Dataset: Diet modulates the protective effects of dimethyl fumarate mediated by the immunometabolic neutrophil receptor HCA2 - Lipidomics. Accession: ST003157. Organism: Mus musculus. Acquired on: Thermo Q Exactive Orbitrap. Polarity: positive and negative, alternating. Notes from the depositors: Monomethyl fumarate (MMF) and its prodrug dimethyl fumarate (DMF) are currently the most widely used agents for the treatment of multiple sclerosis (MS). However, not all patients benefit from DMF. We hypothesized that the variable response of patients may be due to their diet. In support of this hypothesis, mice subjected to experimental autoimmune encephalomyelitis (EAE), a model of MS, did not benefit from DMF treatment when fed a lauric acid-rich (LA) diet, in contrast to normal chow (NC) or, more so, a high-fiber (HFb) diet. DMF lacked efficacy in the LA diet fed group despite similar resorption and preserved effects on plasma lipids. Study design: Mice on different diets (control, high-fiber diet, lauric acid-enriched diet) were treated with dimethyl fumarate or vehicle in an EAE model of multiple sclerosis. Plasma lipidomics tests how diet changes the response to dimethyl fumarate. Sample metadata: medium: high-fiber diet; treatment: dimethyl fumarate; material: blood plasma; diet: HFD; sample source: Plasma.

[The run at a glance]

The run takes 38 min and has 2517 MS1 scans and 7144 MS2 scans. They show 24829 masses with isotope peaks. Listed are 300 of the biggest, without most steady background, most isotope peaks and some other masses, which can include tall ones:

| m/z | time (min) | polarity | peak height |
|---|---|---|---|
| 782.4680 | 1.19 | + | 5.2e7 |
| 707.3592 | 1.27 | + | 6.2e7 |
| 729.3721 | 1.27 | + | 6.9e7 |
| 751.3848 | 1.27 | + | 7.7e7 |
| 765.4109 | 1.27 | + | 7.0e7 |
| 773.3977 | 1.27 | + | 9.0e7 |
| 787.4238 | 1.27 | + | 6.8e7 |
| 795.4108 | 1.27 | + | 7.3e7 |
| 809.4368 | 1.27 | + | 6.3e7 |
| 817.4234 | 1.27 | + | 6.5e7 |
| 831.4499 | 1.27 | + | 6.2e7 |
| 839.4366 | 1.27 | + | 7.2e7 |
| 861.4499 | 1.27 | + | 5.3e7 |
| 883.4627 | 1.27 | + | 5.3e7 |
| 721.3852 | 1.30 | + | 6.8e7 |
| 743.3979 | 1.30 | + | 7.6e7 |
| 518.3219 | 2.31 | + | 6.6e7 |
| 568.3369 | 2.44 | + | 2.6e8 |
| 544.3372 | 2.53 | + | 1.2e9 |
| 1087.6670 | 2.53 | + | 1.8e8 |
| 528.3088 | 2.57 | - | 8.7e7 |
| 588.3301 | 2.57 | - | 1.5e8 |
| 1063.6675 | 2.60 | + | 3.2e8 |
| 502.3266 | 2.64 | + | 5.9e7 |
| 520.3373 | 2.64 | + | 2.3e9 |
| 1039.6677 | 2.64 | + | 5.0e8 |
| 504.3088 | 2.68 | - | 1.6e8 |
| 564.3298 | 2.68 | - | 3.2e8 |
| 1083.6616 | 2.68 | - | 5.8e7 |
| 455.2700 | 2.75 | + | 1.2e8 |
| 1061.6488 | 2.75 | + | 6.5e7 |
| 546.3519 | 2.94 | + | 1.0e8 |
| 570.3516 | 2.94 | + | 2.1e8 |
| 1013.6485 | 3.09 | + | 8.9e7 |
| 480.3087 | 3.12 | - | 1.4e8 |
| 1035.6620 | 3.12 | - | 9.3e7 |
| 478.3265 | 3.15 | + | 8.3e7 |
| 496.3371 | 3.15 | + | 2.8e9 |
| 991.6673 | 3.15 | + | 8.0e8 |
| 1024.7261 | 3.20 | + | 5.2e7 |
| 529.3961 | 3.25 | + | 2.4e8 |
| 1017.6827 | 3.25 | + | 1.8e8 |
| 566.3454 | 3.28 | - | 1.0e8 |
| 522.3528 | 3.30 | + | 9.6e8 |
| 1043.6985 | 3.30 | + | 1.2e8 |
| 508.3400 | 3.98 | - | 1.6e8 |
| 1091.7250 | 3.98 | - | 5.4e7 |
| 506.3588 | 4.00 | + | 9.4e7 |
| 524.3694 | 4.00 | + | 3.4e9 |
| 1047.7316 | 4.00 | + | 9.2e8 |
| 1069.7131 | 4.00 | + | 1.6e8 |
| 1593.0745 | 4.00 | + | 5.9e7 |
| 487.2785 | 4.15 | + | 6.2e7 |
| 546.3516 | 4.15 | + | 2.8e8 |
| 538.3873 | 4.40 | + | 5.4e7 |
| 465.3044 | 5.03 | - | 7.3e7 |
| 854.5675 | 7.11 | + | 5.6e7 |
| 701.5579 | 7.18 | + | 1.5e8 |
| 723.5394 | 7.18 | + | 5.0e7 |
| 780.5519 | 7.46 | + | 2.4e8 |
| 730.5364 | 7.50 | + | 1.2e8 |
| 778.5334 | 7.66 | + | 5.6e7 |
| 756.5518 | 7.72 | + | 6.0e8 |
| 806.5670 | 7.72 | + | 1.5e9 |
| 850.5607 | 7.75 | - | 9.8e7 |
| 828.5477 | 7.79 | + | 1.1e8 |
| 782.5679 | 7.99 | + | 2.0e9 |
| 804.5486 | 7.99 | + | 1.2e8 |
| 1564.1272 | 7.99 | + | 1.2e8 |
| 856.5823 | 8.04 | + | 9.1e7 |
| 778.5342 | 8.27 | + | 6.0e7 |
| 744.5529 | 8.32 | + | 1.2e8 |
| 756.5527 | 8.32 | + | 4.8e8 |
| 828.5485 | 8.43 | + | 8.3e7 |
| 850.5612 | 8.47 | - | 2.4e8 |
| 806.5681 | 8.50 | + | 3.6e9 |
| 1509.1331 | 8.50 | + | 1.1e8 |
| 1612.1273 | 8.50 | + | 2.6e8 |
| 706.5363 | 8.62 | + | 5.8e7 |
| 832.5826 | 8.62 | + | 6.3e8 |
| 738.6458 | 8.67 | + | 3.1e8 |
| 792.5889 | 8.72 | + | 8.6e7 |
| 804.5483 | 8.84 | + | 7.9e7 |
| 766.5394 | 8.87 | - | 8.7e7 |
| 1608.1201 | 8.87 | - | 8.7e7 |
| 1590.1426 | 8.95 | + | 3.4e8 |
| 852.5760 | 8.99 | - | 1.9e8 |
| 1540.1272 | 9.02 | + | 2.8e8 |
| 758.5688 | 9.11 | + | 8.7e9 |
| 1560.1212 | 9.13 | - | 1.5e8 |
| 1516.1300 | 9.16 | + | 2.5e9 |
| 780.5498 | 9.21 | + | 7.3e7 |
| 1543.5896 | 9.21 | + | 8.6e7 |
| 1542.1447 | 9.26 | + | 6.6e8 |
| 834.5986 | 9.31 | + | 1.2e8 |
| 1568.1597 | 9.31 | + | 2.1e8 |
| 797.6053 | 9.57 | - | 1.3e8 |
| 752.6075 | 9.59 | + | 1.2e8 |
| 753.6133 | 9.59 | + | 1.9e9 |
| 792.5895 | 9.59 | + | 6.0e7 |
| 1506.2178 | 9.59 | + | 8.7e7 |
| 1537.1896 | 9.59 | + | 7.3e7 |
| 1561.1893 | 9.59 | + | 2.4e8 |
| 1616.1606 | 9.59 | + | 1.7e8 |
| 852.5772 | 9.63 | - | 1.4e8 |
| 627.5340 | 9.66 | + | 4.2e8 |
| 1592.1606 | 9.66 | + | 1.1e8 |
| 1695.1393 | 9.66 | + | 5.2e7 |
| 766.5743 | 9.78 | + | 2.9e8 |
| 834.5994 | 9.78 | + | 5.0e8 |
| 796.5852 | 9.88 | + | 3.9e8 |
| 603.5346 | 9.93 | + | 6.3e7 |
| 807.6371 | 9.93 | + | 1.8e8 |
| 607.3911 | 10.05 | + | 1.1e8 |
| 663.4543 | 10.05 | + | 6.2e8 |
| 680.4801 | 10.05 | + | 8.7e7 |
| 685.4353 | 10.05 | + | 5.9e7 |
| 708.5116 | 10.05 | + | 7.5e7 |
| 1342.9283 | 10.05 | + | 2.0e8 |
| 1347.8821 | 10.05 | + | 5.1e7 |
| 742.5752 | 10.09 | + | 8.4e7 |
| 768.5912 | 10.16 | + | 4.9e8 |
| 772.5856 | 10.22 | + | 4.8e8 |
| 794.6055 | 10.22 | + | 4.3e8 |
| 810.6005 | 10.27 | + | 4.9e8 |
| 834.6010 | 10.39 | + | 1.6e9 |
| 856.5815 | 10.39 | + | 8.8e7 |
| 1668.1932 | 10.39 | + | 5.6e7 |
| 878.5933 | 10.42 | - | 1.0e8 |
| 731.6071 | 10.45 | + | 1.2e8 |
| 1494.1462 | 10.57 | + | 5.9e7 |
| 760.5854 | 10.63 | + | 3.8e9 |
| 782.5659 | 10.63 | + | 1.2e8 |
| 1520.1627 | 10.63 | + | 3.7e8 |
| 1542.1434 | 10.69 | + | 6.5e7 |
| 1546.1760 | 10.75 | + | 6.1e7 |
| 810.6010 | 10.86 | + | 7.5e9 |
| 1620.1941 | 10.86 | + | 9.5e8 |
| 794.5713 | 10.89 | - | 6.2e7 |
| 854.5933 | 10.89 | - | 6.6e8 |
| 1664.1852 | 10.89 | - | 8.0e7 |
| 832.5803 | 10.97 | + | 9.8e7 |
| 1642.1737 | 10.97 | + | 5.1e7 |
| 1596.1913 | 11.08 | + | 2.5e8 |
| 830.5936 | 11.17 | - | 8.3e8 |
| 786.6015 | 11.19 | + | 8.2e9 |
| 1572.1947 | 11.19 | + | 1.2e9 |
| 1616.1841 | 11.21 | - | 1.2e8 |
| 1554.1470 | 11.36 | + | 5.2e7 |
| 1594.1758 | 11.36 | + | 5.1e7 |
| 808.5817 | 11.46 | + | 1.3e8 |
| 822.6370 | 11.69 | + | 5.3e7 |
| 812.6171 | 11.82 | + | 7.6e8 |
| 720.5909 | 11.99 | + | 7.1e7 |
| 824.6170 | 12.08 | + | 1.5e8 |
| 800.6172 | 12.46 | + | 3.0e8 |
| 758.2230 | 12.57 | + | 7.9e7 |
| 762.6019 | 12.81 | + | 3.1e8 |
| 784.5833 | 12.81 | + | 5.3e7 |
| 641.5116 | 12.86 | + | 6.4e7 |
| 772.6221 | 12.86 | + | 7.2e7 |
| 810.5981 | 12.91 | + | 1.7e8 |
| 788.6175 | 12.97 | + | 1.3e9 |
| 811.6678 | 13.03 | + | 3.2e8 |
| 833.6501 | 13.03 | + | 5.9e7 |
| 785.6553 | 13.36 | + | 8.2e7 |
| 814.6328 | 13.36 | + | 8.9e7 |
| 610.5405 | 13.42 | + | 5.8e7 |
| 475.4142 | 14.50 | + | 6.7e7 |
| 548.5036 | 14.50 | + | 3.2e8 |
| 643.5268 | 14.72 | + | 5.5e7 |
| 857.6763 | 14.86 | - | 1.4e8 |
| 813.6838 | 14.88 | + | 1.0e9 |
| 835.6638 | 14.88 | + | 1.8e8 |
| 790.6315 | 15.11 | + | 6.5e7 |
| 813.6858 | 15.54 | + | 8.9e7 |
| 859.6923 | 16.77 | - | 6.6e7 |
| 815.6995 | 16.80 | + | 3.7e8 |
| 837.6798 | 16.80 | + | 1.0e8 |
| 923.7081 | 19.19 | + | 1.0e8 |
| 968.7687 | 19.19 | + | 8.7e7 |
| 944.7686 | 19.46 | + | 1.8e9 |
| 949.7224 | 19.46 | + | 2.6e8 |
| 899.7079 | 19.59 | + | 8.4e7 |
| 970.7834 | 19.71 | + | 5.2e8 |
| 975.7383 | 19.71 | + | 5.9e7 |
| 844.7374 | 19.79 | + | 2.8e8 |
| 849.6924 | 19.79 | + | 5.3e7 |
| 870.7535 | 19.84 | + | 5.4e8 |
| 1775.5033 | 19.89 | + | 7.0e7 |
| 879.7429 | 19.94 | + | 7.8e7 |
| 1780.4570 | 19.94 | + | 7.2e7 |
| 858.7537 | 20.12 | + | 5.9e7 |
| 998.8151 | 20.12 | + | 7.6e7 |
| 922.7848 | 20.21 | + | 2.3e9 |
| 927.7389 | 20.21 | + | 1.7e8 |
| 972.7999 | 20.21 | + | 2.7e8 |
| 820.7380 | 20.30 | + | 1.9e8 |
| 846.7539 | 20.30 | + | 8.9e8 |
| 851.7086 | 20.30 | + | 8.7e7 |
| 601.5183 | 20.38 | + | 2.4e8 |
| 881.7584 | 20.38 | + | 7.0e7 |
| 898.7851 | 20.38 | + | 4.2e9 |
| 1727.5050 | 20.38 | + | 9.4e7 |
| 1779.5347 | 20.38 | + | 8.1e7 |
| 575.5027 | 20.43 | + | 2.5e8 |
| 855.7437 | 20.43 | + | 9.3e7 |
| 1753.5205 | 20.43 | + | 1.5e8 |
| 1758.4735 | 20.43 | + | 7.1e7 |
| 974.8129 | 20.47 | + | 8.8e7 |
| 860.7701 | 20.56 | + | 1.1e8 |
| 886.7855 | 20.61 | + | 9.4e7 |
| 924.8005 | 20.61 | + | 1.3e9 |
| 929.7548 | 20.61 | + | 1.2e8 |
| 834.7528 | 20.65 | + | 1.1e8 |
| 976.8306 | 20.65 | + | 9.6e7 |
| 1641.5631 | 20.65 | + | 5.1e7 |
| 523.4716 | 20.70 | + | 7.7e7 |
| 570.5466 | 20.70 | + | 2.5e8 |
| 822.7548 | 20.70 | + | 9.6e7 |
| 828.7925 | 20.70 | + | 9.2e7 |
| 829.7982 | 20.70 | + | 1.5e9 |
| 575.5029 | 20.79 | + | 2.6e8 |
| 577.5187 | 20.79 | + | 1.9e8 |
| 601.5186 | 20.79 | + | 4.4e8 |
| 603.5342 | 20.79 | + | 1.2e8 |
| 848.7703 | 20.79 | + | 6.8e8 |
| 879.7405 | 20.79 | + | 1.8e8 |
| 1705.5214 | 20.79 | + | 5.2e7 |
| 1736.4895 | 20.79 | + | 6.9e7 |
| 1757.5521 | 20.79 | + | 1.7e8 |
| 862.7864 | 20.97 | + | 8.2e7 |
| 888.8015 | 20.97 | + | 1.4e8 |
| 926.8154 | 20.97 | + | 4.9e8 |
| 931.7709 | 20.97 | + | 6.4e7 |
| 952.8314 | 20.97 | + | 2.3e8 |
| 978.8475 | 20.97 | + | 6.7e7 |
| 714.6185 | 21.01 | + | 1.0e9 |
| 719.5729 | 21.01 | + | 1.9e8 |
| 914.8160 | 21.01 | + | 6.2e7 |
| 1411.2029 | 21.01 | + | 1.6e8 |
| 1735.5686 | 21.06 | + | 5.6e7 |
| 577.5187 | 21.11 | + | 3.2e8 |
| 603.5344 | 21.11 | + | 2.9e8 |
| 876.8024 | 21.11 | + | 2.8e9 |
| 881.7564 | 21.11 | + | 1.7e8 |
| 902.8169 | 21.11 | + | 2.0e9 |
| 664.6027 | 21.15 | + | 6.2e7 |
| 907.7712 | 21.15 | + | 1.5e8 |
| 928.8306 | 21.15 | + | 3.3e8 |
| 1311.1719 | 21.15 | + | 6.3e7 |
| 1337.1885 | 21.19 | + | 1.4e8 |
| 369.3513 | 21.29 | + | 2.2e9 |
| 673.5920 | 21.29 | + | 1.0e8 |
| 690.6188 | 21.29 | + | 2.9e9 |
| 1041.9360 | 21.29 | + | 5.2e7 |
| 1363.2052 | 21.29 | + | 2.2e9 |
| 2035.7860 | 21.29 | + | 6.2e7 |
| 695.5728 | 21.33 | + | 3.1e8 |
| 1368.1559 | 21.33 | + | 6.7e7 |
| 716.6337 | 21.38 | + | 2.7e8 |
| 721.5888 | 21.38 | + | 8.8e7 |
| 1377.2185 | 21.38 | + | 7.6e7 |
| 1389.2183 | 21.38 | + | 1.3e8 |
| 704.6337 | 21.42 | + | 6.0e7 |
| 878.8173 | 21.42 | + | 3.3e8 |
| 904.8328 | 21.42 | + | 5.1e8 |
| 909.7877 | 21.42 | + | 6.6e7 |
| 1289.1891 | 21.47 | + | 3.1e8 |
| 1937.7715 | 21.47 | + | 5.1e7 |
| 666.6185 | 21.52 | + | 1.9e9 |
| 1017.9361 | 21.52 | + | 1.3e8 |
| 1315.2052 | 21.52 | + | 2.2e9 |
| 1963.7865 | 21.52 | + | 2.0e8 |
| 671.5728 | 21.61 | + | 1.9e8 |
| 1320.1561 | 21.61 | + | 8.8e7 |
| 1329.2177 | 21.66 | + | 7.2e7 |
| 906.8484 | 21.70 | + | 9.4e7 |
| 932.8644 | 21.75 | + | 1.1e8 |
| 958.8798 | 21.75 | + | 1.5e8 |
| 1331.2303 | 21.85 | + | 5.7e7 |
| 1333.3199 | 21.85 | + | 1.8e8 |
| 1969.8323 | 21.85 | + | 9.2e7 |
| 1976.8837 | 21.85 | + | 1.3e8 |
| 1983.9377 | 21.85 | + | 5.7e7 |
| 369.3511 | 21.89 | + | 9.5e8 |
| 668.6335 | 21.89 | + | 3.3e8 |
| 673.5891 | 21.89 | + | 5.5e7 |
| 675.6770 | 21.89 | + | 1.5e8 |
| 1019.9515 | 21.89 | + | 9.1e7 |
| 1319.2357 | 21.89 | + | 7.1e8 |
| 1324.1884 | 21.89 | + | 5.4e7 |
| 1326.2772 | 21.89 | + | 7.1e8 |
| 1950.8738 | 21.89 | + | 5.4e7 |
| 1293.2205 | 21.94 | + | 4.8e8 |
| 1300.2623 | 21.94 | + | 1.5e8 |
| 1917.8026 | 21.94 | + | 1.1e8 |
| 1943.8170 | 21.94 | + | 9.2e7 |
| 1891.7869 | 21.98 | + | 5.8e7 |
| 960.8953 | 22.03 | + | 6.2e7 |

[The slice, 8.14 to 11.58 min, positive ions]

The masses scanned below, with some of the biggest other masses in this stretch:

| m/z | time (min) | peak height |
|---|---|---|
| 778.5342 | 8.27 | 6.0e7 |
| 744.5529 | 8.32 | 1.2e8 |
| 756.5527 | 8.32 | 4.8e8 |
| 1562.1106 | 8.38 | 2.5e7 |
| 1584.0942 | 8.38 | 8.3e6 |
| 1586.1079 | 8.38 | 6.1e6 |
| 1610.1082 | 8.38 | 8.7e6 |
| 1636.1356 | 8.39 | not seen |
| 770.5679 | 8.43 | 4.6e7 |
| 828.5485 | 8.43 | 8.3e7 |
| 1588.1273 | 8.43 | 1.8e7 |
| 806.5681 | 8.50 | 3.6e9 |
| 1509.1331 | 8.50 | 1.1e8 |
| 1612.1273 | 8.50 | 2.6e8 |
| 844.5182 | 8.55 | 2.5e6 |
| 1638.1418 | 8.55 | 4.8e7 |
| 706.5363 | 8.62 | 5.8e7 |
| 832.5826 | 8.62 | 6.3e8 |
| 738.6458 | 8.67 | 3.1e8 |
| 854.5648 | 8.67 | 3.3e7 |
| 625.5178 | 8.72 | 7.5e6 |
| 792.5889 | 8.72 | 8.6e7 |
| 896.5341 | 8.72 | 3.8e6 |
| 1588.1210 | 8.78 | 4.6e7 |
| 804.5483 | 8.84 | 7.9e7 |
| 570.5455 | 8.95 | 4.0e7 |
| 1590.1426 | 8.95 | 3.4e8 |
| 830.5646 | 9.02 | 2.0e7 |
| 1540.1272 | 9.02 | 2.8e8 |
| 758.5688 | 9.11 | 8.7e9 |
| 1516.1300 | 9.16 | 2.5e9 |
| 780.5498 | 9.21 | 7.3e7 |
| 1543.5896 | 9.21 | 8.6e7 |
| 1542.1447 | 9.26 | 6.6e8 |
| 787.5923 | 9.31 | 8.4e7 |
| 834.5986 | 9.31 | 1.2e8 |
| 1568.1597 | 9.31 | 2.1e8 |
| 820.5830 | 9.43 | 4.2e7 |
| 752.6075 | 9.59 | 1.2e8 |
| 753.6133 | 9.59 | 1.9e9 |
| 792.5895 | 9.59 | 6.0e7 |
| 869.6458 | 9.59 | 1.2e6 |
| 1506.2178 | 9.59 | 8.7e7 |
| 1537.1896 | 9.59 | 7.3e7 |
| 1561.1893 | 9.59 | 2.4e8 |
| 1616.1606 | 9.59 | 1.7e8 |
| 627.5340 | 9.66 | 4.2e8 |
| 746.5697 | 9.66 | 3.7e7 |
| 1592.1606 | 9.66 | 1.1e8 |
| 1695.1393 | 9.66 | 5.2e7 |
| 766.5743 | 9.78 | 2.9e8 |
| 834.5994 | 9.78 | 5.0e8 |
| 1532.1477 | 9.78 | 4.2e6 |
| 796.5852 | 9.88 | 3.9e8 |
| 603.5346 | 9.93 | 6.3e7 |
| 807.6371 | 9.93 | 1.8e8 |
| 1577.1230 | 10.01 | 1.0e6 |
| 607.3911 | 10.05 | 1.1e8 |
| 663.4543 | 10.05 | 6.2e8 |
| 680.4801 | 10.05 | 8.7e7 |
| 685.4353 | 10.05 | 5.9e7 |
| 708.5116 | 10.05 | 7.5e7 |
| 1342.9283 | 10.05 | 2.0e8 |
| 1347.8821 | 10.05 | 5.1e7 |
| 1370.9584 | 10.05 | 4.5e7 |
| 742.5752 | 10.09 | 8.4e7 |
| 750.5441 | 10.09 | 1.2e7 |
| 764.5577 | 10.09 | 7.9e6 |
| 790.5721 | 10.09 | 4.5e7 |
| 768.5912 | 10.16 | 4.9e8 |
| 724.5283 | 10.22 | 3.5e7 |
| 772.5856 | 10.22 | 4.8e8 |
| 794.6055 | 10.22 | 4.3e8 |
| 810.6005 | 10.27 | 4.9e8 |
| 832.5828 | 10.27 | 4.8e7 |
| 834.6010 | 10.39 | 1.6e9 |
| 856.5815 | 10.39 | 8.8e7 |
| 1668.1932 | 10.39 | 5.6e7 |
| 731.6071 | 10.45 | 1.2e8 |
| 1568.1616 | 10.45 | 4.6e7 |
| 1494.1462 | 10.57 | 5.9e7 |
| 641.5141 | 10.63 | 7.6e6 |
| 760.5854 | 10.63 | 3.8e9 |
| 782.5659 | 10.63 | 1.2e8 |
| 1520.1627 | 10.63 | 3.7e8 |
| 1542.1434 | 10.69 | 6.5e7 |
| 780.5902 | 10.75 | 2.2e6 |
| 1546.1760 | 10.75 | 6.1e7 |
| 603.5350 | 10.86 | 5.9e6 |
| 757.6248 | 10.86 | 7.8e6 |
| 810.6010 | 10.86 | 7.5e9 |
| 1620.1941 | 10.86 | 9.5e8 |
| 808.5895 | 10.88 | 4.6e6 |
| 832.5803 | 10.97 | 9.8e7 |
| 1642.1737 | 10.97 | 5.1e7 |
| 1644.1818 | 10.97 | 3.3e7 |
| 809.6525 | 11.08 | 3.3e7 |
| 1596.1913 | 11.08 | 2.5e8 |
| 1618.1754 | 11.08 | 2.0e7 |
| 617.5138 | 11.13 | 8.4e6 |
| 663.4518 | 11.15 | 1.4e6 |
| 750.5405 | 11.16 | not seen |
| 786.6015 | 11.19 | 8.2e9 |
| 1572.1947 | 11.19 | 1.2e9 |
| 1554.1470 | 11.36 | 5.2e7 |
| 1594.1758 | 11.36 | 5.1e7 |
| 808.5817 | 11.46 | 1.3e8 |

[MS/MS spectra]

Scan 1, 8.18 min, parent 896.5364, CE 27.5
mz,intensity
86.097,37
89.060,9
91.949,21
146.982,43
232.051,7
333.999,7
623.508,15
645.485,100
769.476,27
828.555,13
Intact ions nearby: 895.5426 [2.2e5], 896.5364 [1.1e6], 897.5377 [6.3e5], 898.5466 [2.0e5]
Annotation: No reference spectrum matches. No formula scored well. Low-mass fragments fit 89.060 C4H9O2+, 86.097 C5H12N+. Possible markers: 86.097 (leucine or isoleucine immonium).

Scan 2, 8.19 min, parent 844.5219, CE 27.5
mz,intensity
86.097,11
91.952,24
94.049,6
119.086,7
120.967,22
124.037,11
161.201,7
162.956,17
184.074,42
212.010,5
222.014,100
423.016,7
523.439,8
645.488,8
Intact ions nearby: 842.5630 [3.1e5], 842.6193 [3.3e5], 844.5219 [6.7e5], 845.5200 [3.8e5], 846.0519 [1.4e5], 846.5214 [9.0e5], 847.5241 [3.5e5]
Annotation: Tentative composition C46H80KNO8P+. Another ion of the same compound would help confirm this.

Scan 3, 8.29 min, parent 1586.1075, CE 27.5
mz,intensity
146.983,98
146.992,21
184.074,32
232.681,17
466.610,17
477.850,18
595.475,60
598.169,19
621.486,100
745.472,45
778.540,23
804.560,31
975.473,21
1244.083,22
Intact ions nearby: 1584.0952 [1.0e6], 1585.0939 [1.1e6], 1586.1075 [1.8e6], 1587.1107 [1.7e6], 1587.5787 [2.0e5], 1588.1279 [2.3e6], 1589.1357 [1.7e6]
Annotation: Tentative composition C88H160N2NaO16P2+. Another ion of the same compound would help confirm this. Some main peaks are unassigned, so the spectrum may be mixed.

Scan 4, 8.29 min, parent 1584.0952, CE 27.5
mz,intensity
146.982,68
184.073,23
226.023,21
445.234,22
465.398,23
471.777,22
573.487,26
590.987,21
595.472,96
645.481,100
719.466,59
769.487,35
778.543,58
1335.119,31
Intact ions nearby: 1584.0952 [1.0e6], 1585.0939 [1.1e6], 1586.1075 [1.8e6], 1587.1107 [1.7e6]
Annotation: Tentative composition C90H157N2O16P2+. Another ion of the same compound would help confirm this. Some main peaks are unassigned, so the spectrum may be mixed.

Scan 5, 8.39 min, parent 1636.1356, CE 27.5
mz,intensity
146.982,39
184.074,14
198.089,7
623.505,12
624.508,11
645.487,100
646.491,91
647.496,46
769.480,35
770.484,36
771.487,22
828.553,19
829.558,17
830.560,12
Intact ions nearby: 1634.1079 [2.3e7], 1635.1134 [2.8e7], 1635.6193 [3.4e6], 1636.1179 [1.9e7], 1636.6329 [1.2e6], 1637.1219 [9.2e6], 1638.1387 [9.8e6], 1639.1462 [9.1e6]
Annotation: Tentative composition C94H161N2O16P2+. Another ion of the same compound would help confirm this. Some main peaks are unassigned, so the spectrum may be mixed.

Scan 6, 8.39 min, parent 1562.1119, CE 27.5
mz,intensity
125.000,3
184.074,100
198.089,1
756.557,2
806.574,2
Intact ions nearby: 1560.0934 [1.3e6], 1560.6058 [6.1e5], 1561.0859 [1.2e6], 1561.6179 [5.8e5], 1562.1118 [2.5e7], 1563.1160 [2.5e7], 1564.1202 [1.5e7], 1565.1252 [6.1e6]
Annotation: Tentative composition C86H160N2NaO16P2+.

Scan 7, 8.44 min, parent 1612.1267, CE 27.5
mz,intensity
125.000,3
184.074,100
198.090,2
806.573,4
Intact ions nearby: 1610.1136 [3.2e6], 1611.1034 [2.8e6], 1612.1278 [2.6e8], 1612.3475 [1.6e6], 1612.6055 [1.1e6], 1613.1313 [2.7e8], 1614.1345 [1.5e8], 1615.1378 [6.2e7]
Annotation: [2M+H]+ of PC 38:6, C46H80NO8P. Another ion of the same compound would help confirm this.
Fragment ions: 184.074: C5H15NO4P+

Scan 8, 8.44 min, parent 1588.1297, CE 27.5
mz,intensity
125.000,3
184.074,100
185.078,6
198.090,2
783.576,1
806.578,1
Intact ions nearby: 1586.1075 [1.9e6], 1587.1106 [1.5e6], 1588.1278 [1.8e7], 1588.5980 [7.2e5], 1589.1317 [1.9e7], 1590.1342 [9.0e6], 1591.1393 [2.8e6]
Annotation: Tentative composition C90H161N2O16P2+.
Fragment ions: 184.074: C5H15NO4P+

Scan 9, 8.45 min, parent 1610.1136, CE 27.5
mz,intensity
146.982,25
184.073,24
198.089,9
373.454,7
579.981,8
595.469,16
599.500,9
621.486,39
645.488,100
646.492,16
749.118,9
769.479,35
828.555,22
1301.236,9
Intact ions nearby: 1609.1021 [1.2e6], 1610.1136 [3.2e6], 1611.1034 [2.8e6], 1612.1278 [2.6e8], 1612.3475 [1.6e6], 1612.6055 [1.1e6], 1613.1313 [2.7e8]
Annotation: The ion is C90H160N2NaO16P2+. Another ion of the same compound would help confirm this. Some main peaks are unassigned, so the spectrum may be mixed.

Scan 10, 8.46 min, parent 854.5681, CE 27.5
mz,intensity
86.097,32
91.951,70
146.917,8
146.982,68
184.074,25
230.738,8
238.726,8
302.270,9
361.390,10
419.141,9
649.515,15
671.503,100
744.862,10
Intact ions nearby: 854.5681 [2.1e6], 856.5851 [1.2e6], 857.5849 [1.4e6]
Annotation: C48H82NNaO8P+; most likely C48H82NO8P as [M+Na]+. No structure assigned.
Fragment ions: 302.270: C17H36NO3+; 146.982: C2H5NaO4P+; 86.097: C5H12N+

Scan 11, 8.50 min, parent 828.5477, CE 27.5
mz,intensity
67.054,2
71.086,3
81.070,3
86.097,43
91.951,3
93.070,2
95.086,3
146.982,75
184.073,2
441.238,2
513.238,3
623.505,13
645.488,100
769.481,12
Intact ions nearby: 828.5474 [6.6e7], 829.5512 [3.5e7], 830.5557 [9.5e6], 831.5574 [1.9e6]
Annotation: C46H80NNaO8P+; most likely C46H80NO8P as [M+Na]+. No structure assigned. Class: Glycerophospholipids.
Fragment ions: 769.481: C43H71NaO8P+ loss of C3H9N; 146.982: C2H5NaO4P+; 86.097: C5H12N+

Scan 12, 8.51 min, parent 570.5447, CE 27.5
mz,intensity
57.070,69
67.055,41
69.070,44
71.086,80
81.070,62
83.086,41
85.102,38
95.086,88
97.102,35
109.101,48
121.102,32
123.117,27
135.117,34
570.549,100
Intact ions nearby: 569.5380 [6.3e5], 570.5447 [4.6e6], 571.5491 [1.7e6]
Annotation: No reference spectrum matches. Ranked ion formulas (unconfirmed): C35H72NO4+, score 0.81. Under C35H72NO4+: assigned product ions: 135.117 C10H15+, 123.117 C9H15+, 121.102 C9H13+, 109.101 C8H13+, 97.102 C7H13+, 95.086 C7H11+, 85.102 C6H13+, 83.086 C6H11+, 81.070 C6H9+, 71.086 C5H11+, 69.070 C5H9+, 67.055 C5H7+, 57.070 C4H9+.

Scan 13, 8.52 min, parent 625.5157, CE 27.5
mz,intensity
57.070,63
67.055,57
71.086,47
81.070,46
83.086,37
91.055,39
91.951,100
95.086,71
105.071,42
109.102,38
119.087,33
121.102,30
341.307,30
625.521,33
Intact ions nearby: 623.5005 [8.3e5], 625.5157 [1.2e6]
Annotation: The ion is C41H69O4+. Class: Glycerolipids. This scan alone may not settle the call.
Fragment ions: 625.521: C41H69O4+ (precursor); 341.307: C21H41O3+; 121.102: C9H13+; 119.087: C9H11+; 109.102: C8H13+; 105.071: C8H9+; 95.086: C7H11+; 91.055: C7H7+; 83.086: C6H11+; 81.070: C6H9+; 71.086: C5H11+; 67.055: C5H7+; 57.070: C4H9+

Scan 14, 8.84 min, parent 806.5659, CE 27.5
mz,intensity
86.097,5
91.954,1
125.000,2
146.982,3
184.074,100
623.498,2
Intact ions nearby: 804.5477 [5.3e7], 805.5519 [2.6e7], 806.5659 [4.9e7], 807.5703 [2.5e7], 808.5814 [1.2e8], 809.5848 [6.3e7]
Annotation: This mass peaks at the same time as that of scan 7, and the two masses fit one molecule, C46H80NO8P, as [2M+H]+ there and [M+H]+ here. [M+H]+ of PC 38:6, C46H80NO8P.
Fragment ions: 184.074: C5H15NO4P+; 86.097: C5H12N+

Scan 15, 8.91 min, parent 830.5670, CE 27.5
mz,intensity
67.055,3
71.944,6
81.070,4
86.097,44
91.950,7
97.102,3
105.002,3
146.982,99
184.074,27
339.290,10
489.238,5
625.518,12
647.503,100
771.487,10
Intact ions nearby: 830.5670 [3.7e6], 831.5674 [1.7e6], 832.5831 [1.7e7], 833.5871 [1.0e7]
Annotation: C46H82NNaO8P+; most likely C46H82NO8P as [M+Na]+. No structure assigned. Class: Glycerophospholipids.
Fragment ions: 489.238: C25H39NaO6P+; 146.982: C2H5NaO4P+; 86.097: C5H12N+

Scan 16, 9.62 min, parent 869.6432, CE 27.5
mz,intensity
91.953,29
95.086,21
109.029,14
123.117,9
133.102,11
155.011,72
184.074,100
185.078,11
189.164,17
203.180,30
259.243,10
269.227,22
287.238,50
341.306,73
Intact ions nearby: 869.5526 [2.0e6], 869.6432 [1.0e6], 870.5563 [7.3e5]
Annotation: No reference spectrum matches. No formula scored well. Low-mass fragments fit 133.102 C10H13+, 123.117 C9H15+, 95.086 C7H11+. The spectrum may be mixed.

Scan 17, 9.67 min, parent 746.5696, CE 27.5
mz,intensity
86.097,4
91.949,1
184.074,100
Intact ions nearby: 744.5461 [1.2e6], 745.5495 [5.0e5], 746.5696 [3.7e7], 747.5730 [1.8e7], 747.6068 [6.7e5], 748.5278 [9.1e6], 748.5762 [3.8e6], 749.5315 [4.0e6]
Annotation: C41H81NO8P+; most likely C41H80NO8P as [M+H]+. No structure assigned. Class: Glycerophospholipids.
Fragment ions: 184.074: C5H15NO4P+

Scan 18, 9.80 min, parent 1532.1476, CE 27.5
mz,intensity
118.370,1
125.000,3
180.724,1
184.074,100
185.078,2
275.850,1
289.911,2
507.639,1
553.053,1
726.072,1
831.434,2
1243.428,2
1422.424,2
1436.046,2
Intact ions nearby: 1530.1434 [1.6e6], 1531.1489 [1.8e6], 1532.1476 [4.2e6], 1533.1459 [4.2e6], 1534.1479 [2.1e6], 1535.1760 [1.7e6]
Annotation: Probably PC O-36:5, C44H80NO7P, as [2M+H]+. Another ion of the same compound would help confirm this.
Fragment ions: 184.074: C5H15NO4P+

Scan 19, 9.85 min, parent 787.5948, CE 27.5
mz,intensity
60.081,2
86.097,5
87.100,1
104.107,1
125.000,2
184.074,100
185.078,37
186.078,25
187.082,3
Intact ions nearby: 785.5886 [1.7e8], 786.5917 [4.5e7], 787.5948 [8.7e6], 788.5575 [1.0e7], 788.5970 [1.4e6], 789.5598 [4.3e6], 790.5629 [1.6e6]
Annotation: Tentative composition C43H84N2O8P+. Another ion of the same compound would help confirm this.
Fragment ions: 184.074: C5H15NO4P+; 86.097: C5H12N+

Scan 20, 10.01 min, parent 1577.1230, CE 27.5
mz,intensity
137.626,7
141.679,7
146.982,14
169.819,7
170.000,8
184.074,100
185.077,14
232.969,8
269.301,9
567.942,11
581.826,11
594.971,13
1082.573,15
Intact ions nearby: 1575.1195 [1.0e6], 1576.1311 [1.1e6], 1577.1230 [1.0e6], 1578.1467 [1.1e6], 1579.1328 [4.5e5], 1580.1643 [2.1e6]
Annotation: Tentatively the lipid PC 36:5 (C44H78NO8P, [2M+NH4]+). Another ion of the same compound would help confirm this.
Fragment ions: 1082.573: C55H90NO16P2+; 184.074: C5H15NO4P+; 170.000: C6H5NO3P+

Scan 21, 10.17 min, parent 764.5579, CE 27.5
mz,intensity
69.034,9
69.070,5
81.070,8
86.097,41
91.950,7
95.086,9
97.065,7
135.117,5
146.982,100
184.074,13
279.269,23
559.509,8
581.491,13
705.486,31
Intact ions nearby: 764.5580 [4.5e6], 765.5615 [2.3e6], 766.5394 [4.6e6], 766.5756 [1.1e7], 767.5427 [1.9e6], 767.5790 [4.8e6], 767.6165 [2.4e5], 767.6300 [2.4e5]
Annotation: C42H80NNaO7P+; most likely C42H80NO7P as [M+Na]+. No structure assigned. Class: Glycerophospholipids.
Fragment ions: 705.486: C39H71NaO7P+ loss of C3H9N; 146.982: C2H5NaO4P+; 135.117: C10H15+; 97.065: C6H9O+; 95.086: C7H11+; 86.097: C5H12N+; 81.070: C6H9+; 69.070: C5H9+; 69.034: C4H5O+

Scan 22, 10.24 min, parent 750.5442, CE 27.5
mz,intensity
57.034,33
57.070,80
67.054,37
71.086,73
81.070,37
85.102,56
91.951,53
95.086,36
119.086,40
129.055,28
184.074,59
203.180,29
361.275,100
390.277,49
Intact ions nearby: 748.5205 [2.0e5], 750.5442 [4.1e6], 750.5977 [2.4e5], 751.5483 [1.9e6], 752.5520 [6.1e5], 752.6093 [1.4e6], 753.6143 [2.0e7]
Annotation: The ion is C43H77NO7P+. Class: Glycerophospholipids.
Fragment ions: 390.277: C20H41NO4P+; 361.275: C23H37O3+; 203.180: C15H23+; 184.074: C5H15NO4P+; 129.055: C6H9O3+; 119.086: C9H11+; 95.086: C7H11+; 85.102: C6H13+; 81.070: C6H9+; 71.086: C5H11+; 67.054: C5H7+; 57.070: C4H9+; 57.034: C3H5O+

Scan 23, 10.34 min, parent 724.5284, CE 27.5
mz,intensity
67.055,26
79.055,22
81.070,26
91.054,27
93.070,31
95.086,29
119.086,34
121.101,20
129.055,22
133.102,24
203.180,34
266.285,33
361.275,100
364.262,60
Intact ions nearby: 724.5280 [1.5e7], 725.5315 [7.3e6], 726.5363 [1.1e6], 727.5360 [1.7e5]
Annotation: The ion is C41H75NO7P+. Class: Glycerophospholipids.
Fragment ions: 361.275: C23H37O3+; 266.285: C18H36N+; 203.180: C15H23+; 133.102: C10H13+; 129.055: C6H9O3+; 121.101: C9H13+; 119.086: C9H11+; 95.086: C7H11+; 93.070: C7H9+; 91.054: C7H7+; 81.070: C6H9+; 79.055: C6H7+; 67.055: C5H7+

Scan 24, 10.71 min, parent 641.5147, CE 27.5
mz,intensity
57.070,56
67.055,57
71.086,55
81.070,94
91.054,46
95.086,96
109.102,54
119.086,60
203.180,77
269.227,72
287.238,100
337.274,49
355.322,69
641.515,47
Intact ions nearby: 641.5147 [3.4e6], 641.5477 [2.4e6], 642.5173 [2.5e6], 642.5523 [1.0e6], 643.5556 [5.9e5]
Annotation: Tentative composition C41H69O5+.
Fragment ions: 641.515: C41H69O5+ (precursor); 355.322: C22H43O3+; 337.274: C21H37O3+; 287.238: C20H31O+; 269.227: C20H29+; 203.180: C15H23+; 119.086: C9H11+; 109.102: C8H13+; 95.086: C7H11+; 91.054: C7H7+; 81.070: C6H9+; 71.086: C5H11+; 67.055: C5H7+; 57.070: C4H9+

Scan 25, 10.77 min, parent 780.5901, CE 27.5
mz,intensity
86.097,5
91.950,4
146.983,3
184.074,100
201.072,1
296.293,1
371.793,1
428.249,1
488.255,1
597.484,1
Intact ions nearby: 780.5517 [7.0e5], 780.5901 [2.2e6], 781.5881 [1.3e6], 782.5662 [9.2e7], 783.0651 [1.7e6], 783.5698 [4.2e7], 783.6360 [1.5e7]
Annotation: Tentative composition C45H83NO7P+.
Fragment ions: 184.074: C5H15NO4P+; 86.097: C5H12N+

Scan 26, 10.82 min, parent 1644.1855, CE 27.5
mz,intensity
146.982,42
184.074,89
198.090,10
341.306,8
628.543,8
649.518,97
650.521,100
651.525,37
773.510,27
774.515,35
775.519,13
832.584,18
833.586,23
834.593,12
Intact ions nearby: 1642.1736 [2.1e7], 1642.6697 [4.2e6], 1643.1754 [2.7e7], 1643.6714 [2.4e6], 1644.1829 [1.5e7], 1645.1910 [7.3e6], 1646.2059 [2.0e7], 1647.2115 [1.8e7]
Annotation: Tentative composition C94H169N2O16P2+. Another ion of the same compound would help confirm this. Some main peaks are unassigned, so the spectrum may be mixed.

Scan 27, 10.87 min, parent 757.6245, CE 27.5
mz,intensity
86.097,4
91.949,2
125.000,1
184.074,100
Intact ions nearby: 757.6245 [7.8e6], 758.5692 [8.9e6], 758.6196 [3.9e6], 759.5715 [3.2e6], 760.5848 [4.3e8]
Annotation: [M+H]+ of SM 38:2;O2, C43H85N2O6P.
Fragment ions: 184.074: C5H15NO4P+

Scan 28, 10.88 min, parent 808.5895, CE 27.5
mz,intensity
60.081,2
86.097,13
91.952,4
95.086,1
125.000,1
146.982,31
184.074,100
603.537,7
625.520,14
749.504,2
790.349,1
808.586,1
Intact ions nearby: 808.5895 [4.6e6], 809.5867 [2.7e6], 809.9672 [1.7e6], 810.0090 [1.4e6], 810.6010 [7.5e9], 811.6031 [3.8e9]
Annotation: Tentative composition C44H84NNaO8P+. Class: Glycerophospholipids. This scan alone may not settle the call.
Fragment ions: 808.586: C44H84NNaO8P+ (precursor); 146.982: C2H5NaO4P+; 86.097: C5H12N+

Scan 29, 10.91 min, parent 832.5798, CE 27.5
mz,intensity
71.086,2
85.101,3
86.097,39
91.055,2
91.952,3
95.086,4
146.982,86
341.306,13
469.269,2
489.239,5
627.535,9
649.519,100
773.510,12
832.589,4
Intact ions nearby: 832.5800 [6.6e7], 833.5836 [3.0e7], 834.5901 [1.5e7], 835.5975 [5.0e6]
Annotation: C46H84NNaO8P+; most likely C46H84NO8P as [M+Na]+. No structure assigned. Class: Glycerophospholipids.
Fragment ions: 832.589: C46H84NNaO8P+ (precursor); 773.510: C43H75NaO8P+ loss of C3H9N; 489.239: C25H39NaO6P+; 341.306: C21H41O3+; 146.982: C2H5NaO4P+; 86.097: C5H12N+

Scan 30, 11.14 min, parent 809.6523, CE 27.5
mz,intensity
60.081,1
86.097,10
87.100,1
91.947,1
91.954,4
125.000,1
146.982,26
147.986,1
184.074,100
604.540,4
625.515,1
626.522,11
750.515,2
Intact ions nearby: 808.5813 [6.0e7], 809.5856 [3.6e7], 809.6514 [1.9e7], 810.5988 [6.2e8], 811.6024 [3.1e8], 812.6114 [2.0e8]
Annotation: C47H90N2O6P+; most likely C47H89N2O6P as [M+H]+. No structure assigned. This scan alone may not settle the call. The spectrum may be mixed.
Fragment ions: 184.074: C5H15NO4P+; 86.097: C5H12N+

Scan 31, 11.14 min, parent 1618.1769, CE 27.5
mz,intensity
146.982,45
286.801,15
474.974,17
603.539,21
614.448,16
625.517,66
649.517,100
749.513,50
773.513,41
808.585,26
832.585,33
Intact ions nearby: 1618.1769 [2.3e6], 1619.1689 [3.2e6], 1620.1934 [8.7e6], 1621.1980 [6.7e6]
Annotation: Tentative composition C90H168N2NaO16P2+. Another ion of the same compound would help confirm this. Some main peaks are unassigned, so the spectrum may be mixed.

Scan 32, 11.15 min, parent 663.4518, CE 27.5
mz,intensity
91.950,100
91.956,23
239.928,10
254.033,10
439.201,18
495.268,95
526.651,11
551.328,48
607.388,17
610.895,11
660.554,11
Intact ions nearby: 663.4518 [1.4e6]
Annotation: The ion is C42H64O4P+. This scan alone may not settle the call.
Fragment ions: 607.388: C38H56O4P+ loss of C4H8; 551.328: C34H48O4P+; 495.268: C30H40O4P+; 439.201: C26H32O4P+

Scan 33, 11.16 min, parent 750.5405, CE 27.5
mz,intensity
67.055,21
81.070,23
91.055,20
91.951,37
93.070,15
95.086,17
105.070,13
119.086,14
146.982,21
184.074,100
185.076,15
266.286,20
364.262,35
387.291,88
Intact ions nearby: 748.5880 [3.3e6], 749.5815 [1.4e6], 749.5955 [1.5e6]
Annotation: The ion is C43H77NO7P+. Class: Glycerophospholipids.
Fragment ions: 387.291: C25H39O3+; 266.286: C18H36N+; 184.074: C5H15NO4P+; 119.086: C9H11+; 105.070: C8H9+; 95.086: C7H11+; 93.070: C7H9+; 91.055: C7H7+; 81.070: C6H9+; 67.055: C5H7+

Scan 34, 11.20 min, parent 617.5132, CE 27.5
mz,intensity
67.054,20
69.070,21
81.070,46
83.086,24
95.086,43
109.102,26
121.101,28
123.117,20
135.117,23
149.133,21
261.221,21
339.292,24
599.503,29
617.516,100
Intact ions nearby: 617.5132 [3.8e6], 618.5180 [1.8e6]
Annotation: Tentative composition C39H69O5+.
Fragment ions: 617.516: C39H69O5+ (precursor); 599.503: C39H67O4+ loss of H2O; 339.292: C21H39O3+; 261.221: C18H29O+; 149.133: C11H17+; 135.117: C10H15+; 123.117: C9H15+; 121.101: C9H13+; 109.102: C8H13+; 95.086: C7H11+; 83.086: C6H11+; 81.070: C6H9+; 69.070: C5H9+; 67.054: C5H7+

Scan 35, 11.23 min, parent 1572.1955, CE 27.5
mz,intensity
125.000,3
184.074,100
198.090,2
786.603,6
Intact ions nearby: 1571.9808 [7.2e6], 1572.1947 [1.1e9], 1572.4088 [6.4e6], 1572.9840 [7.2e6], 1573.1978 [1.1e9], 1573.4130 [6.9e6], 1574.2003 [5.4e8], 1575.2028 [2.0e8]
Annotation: [2M+H]+ of PC 36:2, C44H84NO8P. Another ion of the same compound would help confirm this.
Fragment ions: 184.074: C5H15NO4P+

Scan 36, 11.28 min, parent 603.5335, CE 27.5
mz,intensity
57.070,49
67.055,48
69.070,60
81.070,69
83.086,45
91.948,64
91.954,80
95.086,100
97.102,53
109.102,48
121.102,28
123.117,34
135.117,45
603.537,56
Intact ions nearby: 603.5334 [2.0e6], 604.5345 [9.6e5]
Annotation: C39H71O4+; most likely C39H72O5 as [M+H-H2O]+. No structure assigned. This scan alone may not settle the call.
Fragment ions: 603.537: C39H71O4+ (precursor); 135.117: C10H15+; 123.117: C9H15+; 121.102: C9H13+; 109.102: C8H13+; 97.102: C7H13+; 95.086: C7H11+; 83.086: C6H11+; 81.070: C6H9+; 69.070: C5H9+; 67.055: C5H7+; 57.070: C4H9+

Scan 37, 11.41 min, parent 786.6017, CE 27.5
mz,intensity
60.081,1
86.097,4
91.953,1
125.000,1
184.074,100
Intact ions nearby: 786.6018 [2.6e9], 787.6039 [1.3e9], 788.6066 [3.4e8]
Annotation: Comes out with scan 35, and the two masses fit one molecule, C44H84NO8P, as [2M+H]+ there and [M+H]+ here. PC 36:2, C44H84NO8P, [M+H]+; phosphatidylcholine by its class-specific fragments.
Fragment ions: 184.074: C5H15NO4P+

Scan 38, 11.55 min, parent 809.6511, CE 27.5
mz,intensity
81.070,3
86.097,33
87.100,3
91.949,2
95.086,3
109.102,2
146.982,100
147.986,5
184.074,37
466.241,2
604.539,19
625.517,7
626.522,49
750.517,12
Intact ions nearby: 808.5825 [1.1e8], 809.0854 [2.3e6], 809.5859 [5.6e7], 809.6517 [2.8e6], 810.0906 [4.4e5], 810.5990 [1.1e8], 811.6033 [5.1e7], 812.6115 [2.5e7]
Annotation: The ion is C47H90N2O6P+. Another ion of the same compound would help confirm this. The spectrum may be mixed.

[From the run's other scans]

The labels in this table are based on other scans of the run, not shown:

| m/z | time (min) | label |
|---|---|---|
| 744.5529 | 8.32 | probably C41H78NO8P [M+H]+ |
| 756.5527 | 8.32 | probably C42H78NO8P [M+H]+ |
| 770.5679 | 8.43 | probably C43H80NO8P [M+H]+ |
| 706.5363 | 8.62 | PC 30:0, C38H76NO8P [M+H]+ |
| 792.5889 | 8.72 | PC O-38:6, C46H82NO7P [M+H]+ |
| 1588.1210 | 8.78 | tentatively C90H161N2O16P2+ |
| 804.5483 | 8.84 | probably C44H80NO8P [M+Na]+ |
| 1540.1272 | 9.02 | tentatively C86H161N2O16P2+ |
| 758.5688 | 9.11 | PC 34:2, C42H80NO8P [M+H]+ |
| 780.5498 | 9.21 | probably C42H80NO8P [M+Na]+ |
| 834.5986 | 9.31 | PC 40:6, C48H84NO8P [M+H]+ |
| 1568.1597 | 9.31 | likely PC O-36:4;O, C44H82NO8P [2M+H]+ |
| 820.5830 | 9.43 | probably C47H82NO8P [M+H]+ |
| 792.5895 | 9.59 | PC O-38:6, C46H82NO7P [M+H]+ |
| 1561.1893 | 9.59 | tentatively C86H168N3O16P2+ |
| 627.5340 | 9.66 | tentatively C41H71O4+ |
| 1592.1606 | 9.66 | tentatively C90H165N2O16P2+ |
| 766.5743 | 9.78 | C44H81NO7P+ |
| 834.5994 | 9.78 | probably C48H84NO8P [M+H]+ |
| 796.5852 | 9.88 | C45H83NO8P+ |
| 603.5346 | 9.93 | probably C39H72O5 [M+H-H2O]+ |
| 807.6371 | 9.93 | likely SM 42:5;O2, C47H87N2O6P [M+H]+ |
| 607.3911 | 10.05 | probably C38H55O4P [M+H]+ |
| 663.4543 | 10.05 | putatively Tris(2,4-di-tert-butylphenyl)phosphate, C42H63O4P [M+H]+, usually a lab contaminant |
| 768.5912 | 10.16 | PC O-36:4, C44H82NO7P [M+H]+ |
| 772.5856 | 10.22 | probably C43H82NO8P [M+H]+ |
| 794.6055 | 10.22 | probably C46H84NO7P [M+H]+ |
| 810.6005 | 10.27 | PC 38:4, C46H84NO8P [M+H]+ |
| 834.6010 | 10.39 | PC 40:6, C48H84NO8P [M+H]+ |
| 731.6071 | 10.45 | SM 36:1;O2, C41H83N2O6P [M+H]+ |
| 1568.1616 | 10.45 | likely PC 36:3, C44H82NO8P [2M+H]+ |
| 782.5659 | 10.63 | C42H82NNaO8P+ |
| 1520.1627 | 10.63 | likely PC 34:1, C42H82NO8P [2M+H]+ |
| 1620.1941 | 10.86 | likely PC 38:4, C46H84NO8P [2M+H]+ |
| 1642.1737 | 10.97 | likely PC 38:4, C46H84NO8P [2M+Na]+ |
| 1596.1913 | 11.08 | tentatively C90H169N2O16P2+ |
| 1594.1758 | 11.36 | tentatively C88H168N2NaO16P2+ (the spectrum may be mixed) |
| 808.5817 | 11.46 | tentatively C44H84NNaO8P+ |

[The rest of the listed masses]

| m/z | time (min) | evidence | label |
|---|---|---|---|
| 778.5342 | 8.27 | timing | probably [M+Na]+ of the molecule that gives 756.5527 (C42H78NO8P) |
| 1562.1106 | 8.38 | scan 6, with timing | probably [2M+Na]+ of the molecule that gives 770.5679 (C43H80NO8P) |
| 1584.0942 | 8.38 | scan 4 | tentatively C90H157N2O16P2+ (the spectrum may be mixed) |
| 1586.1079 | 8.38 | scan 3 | tentatively C88H160N2NaO16P2+ (the spectrum may be mixed) |
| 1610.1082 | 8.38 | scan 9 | probably C90H160N2NaO16P2+ (the spectrum may be mixed) |
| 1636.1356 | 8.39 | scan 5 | tentatively C94H161N2O16P2+ (the spectrum may be mixed) (not in the survey scan, so doubtful) |
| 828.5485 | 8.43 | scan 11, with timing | probably [M+Na]+ of the molecule that gives 806.5681 (PC 38:6) |
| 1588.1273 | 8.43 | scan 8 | tentatively C90H161N2O16P2+ |
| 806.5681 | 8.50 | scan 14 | PC 38:6, C46H80NO8P [M+H]+ |
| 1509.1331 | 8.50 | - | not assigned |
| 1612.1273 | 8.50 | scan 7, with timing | probably [2M+H]+ of the molecule that gives 806.5681 (PC 38:6) |
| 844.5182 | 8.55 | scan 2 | tentatively C46H80KNO8P+ |
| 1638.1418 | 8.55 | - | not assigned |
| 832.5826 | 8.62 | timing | probably [M+H]+ of the molecule that gives 854.5648 (C48H82NO8P) |
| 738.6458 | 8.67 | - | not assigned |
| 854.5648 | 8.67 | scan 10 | probably C48H82NO8P [M+Na]+ |
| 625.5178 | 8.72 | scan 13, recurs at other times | probably C41H69O4+ (perhaps background, or a peak's tail) |
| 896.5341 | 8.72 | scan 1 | not assigned |
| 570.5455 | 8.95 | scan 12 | not assigned |
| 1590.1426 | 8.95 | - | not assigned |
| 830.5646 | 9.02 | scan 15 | probably C46H82NO8P [M+Na]+ |
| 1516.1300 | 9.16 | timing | probably [2M+H]+ of the molecule that gives 758.5688 (PC 34:2) |
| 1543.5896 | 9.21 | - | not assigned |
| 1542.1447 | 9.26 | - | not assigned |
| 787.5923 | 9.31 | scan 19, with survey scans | probably an isotope peak of 784.5837, and not the ion that its scan alone suggests |
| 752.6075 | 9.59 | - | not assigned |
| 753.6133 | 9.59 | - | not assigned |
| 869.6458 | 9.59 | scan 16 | not assigned |
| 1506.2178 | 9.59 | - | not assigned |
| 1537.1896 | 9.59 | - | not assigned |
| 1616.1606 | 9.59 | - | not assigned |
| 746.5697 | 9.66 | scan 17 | probably C41H80NO8P [M+H]+ |
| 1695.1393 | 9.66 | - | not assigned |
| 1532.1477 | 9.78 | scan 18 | likely PC O-36:5, C44H80NO7P [2M+H]+ |
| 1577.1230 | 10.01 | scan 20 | tentatively PC 36:5, C44H78NO8P [2M+NH4]+ |
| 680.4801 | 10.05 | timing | probably [M+NH4]+ of the molecule that gives 663.4543 (putatively Tris(2,4-di-tert-butylphenyl)phosphate), usually a lab contaminant |
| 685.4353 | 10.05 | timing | probably [M+Na]+ of the molecule that gives 663.4543 (putatively Tris(2,4-di-tert-butylphenyl)phosphate), usually a lab contaminant |
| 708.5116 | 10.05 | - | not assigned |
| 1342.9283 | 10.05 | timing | probably [2M+NH4]+ of the molecule that gives 663.4543 (putatively Tris(2,4-di-tert-butylphenyl)phosphate), usually a lab contaminant |
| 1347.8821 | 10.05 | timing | probably [2M+Na]+ of the molecule that gives 663.4543 (putatively Tris(2,4-di-tert-butylphenyl)phosphate), usually a lab contaminant |
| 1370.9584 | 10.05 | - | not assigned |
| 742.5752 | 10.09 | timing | probably [M+H]+ of the molecule that gives 764.5577 (C42H80NO7P) |
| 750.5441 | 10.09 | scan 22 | C43H77NO7P+ |
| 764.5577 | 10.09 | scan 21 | probably C42H80NO7P [M+Na]+ |
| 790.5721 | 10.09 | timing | probably [M+Na]+ of the molecule that gives 768.5912 (PC O-36:4) |
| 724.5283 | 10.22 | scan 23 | C41H75NO7P+ |
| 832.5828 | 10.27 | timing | probably [M+Na]+ of the molecule that gives 810.6005 (PC 38:4) |
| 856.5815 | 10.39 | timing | probably [M+Na]+ of the molecule that gives 834.6010 (PC 40:6) |
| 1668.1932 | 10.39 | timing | probably [2M+H]+ of the molecule that gives 834.6010 (PC 40:6) |
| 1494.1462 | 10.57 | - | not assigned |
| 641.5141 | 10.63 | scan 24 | tentatively C41H69O5+ |
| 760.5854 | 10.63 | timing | probably [M+H]+ of the molecule that gives 1520.1627 (likely PC 34:1) |
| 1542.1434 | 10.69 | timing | probably [2M+Na]+ of the molecule that gives 1520.1627 (likely PC 34:1) |
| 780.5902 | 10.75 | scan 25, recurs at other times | tentatively C45H83NO7P+ (perhaps background, or a peak's tail) |
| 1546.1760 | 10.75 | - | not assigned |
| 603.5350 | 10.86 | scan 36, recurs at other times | probably C39H72O5 [M+H-H2O]+ (perhaps background, or a peak's tail) |
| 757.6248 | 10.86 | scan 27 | SM 38:2;O2, C43H85N2O6P [M+H]+ |
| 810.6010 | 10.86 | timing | probably [M+H]+ of the molecule that gives 1620.1941 (likely PC 38:4) |
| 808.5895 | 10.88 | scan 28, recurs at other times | tentatively C44H84NNaO8P+ (perhaps background, or a peak's tail) |
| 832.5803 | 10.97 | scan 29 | probably C46H84NO8P [M+Na]+ |
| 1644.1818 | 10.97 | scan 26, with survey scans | probably an isotope peak of 1642.1737, and not the ion that its scan alone suggests |
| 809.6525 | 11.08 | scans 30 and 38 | probably C47H89N2O6P [M+H]+ (the spectrum may be mixed) |
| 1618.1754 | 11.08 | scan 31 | tentatively C90H168N2NaO16P2+ (the spectrum may be mixed) |
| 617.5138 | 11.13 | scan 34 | tentatively C39H69O5+ |
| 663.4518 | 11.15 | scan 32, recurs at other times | probably C42H64O4P+ (perhaps background, or a peak's tail) |
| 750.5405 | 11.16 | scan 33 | C43H77NO7P+ (not in the survey scan, so doubtful) |
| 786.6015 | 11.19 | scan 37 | PC 36:2, C44H84NO8P [M+H]+ |
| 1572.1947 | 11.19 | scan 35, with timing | probably [2M+H]+ of the molecule that gives 786.6015 (PC 36:2) |
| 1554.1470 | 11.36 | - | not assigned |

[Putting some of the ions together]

- At 8.32 min, 2 masses probably come from one molecule, C42H78NO8P: 756.5527 [M+H]+ and 778.5342 [M+Na]+.
- At 8.43 min, 2 masses probably come from one molecule, C43H80NO8P: 770.5679 [M+H]+ and 1562.1106 [2M+Na]+.
- At 8.50 min, 3 masses probably come from one molecule, PC 38:6 (C46H80NO8P): 806.5681 [M+H]+, 828.5485 [M+Na]+ and 1612.1273 [2M+H]+.
- At 8.67 min, 2 masses probably come from one molecule, C48H82NO8P: 854.5648 [M+Na]+ and 832.5826 [M+H]+.
- At 9.11 min, 2 masses probably come from one molecule, PC 34:2 (C42H80NO8P): 758.5688 [M+H]+ and 1516.1300 [2M+H]+.
- At 10.05 min, 5 masses probably come from one molecule, putatively Tris(2,4-di-tert-butylphenyl)phosphate (C42H63O4P), usually a lab contaminant: 663.4543 [M+H]+, 685.4353 [M+Na]+, 680.4801 [M+NH4]+, 1347.8821 [2M+Na]+ and 1342.9283 [2M+NH4]+.
- At 10.09 min, 2 masses probably come from one molecule, C42H80NO7P: 764.5577 [M+Na]+ and 742.5752 [M+H]+.
- At 10.16 min, 2 masses probably come from one molecule, PC O-36:4 (C44H82NO7P): 768.5912 [M+H]+ and 790.5721 [M+Na]+.
- At 10.27 min, 2 masses probably come from one molecule, PC 38:4 (C46H84NO8P): 810.6005 [M+H]+ and 832.5828 [M+Na]+.
- At 10.39 min, 3 masses probably come from one molecule, PC 40:6 (C48H84NO8P): 834.6010 [M+H]+, 856.5815 [M+Na]+ and 1668.1932 [2M+H]+.
- At 10.63 min, 3 masses probably come from one molecule, likely PC 34:1 (C42H82NO8P): 1520.1627 [2M+H]+, 760.5854 [M+H]+ and 1542.1434 [2M+Na]+.
- At 10.86 min, 2 masses probably come from one molecule, likely PC 38:4 (C46H84NO8P): 1620.1941 [2M+H]+ and 810.6010 [M+H]+.
- At 11.19 min, 2 masses probably come from one molecule, PC 36:2 (C44H84NO8P): 786.6015 [M+H]+ and 1572.1947 [2M+H]+.